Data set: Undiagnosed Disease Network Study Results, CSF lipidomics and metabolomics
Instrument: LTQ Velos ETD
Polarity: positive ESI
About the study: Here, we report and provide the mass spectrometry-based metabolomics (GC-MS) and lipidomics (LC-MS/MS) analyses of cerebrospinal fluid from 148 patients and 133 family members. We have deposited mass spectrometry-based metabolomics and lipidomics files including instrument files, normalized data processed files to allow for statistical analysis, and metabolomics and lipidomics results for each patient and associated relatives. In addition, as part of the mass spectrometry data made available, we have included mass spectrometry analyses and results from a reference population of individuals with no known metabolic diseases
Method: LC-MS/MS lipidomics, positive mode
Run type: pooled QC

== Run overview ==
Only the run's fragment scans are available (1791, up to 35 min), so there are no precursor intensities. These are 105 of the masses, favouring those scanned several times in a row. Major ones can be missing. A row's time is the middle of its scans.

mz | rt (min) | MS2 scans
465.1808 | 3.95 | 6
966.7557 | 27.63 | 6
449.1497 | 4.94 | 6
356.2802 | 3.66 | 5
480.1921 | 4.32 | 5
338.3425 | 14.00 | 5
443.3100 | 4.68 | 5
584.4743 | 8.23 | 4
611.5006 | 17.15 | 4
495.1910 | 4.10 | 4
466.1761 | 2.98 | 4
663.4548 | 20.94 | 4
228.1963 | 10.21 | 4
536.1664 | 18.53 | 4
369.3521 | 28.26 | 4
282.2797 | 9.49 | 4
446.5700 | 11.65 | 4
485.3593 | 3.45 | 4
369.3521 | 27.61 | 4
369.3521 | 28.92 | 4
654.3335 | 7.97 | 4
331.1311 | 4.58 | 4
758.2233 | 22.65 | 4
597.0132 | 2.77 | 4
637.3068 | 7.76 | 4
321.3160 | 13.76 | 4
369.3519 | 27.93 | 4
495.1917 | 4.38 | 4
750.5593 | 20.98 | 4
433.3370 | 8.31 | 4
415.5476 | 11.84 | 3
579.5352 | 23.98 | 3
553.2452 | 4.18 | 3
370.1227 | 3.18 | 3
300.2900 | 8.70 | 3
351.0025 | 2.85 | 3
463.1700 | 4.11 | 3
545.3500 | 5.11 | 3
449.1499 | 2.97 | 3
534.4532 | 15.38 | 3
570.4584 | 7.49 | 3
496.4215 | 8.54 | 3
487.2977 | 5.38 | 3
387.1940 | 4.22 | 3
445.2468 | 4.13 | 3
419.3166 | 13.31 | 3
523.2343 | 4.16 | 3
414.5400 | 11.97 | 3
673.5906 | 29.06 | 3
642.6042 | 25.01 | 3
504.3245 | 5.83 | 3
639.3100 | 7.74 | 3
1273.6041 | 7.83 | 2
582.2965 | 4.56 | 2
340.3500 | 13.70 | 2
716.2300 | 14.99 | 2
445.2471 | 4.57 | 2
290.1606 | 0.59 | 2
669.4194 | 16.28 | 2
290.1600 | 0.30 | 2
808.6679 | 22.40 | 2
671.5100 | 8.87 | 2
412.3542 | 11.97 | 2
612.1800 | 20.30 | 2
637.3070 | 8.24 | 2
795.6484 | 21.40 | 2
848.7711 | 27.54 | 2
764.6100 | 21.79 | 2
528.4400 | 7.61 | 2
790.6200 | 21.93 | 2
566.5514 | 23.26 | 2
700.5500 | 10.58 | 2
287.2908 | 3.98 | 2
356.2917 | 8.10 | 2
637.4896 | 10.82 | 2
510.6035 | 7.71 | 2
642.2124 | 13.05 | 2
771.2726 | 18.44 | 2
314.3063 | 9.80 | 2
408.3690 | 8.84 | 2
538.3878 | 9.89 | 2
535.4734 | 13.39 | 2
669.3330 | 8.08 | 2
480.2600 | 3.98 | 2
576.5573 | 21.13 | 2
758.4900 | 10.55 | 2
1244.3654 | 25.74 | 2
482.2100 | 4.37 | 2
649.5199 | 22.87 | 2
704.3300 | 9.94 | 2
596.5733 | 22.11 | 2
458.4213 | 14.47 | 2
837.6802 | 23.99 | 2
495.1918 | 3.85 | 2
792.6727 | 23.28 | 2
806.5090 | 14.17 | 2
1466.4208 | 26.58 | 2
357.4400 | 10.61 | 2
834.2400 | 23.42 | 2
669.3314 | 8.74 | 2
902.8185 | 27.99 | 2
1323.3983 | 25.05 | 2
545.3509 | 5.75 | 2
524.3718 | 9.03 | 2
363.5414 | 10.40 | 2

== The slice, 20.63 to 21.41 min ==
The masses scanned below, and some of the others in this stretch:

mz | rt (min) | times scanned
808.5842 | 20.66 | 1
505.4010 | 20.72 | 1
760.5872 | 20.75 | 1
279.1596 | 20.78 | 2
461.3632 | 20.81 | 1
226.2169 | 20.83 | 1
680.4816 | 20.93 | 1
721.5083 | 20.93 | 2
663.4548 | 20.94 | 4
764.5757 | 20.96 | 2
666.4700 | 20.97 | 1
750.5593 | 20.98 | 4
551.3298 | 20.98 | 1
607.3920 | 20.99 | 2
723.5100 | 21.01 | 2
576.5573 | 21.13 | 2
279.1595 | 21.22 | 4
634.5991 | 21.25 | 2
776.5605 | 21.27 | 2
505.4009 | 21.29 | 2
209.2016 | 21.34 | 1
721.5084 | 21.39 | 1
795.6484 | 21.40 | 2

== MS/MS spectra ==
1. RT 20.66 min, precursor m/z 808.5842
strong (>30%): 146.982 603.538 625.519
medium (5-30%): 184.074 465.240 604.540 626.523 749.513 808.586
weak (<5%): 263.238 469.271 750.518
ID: Composition C44H84NNaO8P+; not identified further. Confidence 0.95.
Peaks:
  808.586: C44H84NNaO8P+ precursor
  749.513: C41H75NaO8P+ loss of C3H9N
  465.240: C23H39NaO6P+
  146.982: C2H5NaO4P+

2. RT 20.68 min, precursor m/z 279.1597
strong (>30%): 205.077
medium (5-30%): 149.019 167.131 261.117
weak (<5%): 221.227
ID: Composition C16H23O4+; not identified further. This scan alone may not settle the call. Some main peaks are unassigned, so the spectrum may be mixed.

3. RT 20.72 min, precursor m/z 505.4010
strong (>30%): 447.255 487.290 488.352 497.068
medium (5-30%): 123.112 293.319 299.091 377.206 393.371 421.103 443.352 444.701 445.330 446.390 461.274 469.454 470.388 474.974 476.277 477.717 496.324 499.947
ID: Best ion formula, uncertain: C30H53N2O4+. This scan alone may not settle the call.

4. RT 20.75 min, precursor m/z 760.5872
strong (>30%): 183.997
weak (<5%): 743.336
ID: Best ion formula, uncertain: C42H83NO8P+. This scan alone may not settle the call. Some main peaks are unassigned, so the spectrum may be mixed.

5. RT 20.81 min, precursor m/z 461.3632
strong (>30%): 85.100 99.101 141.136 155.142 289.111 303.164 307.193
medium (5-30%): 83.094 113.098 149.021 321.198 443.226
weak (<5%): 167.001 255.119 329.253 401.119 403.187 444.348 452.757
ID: Composition C29H49O4+; not identified further. This scan alone may not settle the call. Some main peaks are unassigned, so the spectrum may be mixed.

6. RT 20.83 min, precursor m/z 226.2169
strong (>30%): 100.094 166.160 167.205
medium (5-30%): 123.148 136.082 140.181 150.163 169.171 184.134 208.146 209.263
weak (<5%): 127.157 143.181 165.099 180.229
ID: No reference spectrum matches. Formula: undetermined. By mass alone: 169.171 C10H21N2+, 166.160 C11H20N+.

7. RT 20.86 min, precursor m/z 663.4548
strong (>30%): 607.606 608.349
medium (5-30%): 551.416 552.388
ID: Composition C42H64O4P+; not identified further. This scan alone may not settle the call. Some main peaks are unassigned, so the spectrum may be mixed.

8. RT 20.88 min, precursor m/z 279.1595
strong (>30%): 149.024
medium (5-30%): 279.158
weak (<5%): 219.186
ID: C16H23O4+; most likely C16H22O4 as [M+H]+. No structure assigned. Confidence 0.82.
Peaks:
  279.158: C16H23O4+ precursor
  149.024: C8H5O3+

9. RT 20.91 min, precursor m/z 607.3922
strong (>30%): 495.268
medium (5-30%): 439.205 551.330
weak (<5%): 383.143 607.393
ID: C38H56O4P+; most likely C38H55O4P as [M+H]+. No structure assigned. Confidence 0.88.
Structure candidates for C38H55O4P [M+H]+, most likely first:
  0.16 CC(C)(C)c1ccc(OP(=O)(Oc2ccc(C(C)(C)C)cc2C(C)(C)C)Oc2ccc(C(C)(C)C)cc2C(C)(C)C)cc1 (in silico)
  0.04 (2-tert-butylphenyl) bis(2,4-ditert-butylphenyl) phosphate, CC(C)(C)c1ccc(OP(=O)(Oc2ccccc2C(C)(C)C)Oc2ccc(C(C)(C)C)cc2C(C)(C)C)c(C(C)(C)C)c1
  0.80 something else
Peaks:
  607.393: C38H56O4P+ precursor
  551.330: C34H48O4P+ loss of C4H8
  495.268: C30H40O4P+
  439.205: C26H32O4P+

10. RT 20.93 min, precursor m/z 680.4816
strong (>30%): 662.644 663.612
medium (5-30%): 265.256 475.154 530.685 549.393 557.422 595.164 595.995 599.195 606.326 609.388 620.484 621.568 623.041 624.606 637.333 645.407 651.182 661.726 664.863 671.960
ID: Best ion formula, uncertain: C42H67NO4P+. Another ion of the same compound would help confirm this.

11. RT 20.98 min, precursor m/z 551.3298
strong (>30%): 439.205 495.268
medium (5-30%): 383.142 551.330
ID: C34H48O4P+; most likely C34H47O4P as [M+H]+. No structure assigned. Confidence 0.75.
Structure candidates for C34H47O4P [M+H]+, most likely first:
  0.28 bis(2,4-ditert-butylphenyl) phenyl phosphate, CC(C)(C)c1ccc(OP(=O)(Oc2ccccc2)Oc2ccc(C(C)(C)C)cc2C(C)(C)C)c(C(C)(C)C)c1
  0.03 CC(C)(C)c1ccc(OP(=O)(Oc2ccc(C(C)(C)C)cc2)Oc2ccc(C(C)(C)C)cc2C(C)(C)C)cc1 (in silico)
  0.69 something else
Peaks:
  551.330: C34H48O4P+ precursor
  495.268: C30H40O4P+ loss of C4H8
  439.205: C26H32O4P+
  383.142: C22H24O4P+

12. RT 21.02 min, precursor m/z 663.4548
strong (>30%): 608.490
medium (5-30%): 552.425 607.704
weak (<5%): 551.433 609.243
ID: Composition C42H64O4P+; not identified further. This scan alone may not settle the call. Some main peaks are unassigned, so the spectrum may be mixed.

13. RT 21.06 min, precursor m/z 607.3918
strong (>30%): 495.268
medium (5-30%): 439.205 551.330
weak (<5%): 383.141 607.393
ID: C38H56O4P+; most likely C38H55O4P as [M+H]+. No structure assigned. Confidence 0.88.
Structure candidates for C38H55O4P [M+H]+, most likely first:
  0.16 CC(C)(C)c1ccc(OP(=O)(Oc2ccc(C(C)(C)C)cc2C(C)(C)C)Oc2ccc(C(C)(C)C)cc2C(C)(C)C)cc1 (in silico)
  0.04 (2-tert-butylphenyl) bis(2,4-ditert-butylphenyl) phosphate, CC(C)(C)c1ccc(OP(=O)(Oc2ccccc2C(C)(C)C)Oc2ccc(C(C)(C)C)cc2C(C)(C)C)c(C(C)(C)C)c1
  0.80 something else
Peaks:
  607.393: C38H56O4P+ precursor
  551.330: C34H48O4P+ loss of C4H8
  495.268: C30H40O4P+
  439.205: C26H32O4P+

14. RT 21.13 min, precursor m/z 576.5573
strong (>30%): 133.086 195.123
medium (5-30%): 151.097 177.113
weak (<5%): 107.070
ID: C34H74NO5+; most likely C34H70O5 as [M+NH4]+. No structure assigned. Confidence 0.80.
Structure candidates for C34H70O5 [M+NH4]+, most likely first:
  0.15 CCCCCCCCCCCCCCCCCCCCCCCCCCOCCOCCOCCOCCO (in silico)
  0.05 CCCCCCCCCCCCCOCCOCCOCCOCCOCCCCCCCCCCCCC
  0.80 something else
Peaks:
  195.123: C8H19O5+
  151.097: C6H15O4+

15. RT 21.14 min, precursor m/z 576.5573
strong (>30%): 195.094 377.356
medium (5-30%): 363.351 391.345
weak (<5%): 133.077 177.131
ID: Best ion formula, uncertain: C34H74NO5+. This scan alone may not settle the call. Some main peaks are unassigned, so the spectrum may be mixed.

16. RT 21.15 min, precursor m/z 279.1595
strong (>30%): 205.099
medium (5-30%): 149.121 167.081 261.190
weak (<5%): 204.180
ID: Best ion formula, uncertain: C16H23O4+. This scan alone may not settle the call. Some main peaks are unassigned, so the spectrum may be mixed.

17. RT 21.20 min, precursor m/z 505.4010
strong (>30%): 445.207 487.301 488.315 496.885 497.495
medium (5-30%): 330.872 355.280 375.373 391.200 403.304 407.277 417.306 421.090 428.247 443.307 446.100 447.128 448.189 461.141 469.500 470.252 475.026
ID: Best ion formula, uncertain: C30H53N2O4+. This scan alone may not settle the call.

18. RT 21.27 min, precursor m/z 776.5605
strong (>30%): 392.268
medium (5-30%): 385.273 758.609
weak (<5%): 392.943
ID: Best ion formula, uncertain: C45H79NO7P+. Confidence 0.82.

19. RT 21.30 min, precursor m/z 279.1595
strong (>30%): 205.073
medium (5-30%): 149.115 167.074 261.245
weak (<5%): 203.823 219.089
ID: Composition C16H23O4+; not identified further. This scan alone may not settle the call. Some main peaks are unassigned, so the spectrum may be mixed.

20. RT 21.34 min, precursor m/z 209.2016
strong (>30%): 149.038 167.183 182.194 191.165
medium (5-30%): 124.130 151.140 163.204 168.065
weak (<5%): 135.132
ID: Best ion formula, uncertain: C13H25N2+.

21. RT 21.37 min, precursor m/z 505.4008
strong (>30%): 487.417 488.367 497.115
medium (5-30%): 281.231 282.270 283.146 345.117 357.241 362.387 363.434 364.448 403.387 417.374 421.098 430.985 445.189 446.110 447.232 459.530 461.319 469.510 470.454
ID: Best ion formula, uncertain: C30H53N2O4+. This scan alone may not settle the call.

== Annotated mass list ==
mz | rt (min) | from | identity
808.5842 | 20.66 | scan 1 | C44H84NNaO8P+
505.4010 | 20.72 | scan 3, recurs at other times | tentatively C30H53N2O4+ (perhaps background, or a peak's tail)
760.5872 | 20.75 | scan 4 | tentatively C42H83NO8P+ (the spectrum may be mixed)
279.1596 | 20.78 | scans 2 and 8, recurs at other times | probably C16H22O4 [M+H]+ (perhaps background, or a peak's tail)
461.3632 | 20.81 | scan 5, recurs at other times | probably C29H49O4+ (the spectrum may be mixed) (perhaps background, or a peak's tail)
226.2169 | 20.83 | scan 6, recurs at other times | unknown (perhaps background, or a peak's tail)
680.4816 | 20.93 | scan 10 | tentatively C42H67NO4P+
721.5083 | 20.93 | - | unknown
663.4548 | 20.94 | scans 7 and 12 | probably C42H64O4P+ (the spectrum may be mixed)
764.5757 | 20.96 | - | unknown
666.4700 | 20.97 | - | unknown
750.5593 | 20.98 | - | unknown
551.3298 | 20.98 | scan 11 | probably C34H47O4P [M+H]+
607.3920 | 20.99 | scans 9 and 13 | probably C38H55O4P [M+H]+
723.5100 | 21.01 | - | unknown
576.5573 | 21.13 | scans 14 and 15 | probably C34H70O5 [M+NH4]+
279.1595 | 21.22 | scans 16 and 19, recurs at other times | tentatively C16H23O4+ (the spectrum may be mixed) (perhaps background, or a peak's tail)
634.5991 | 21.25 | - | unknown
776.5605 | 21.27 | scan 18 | tentatively C45H79NO7P+
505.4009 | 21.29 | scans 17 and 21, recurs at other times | tentatively C30H53N2O4+ (perhaps background, or a peak's tail)
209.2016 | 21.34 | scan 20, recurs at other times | tentatively C13H25N2+ (perhaps background, or a peak's tail)
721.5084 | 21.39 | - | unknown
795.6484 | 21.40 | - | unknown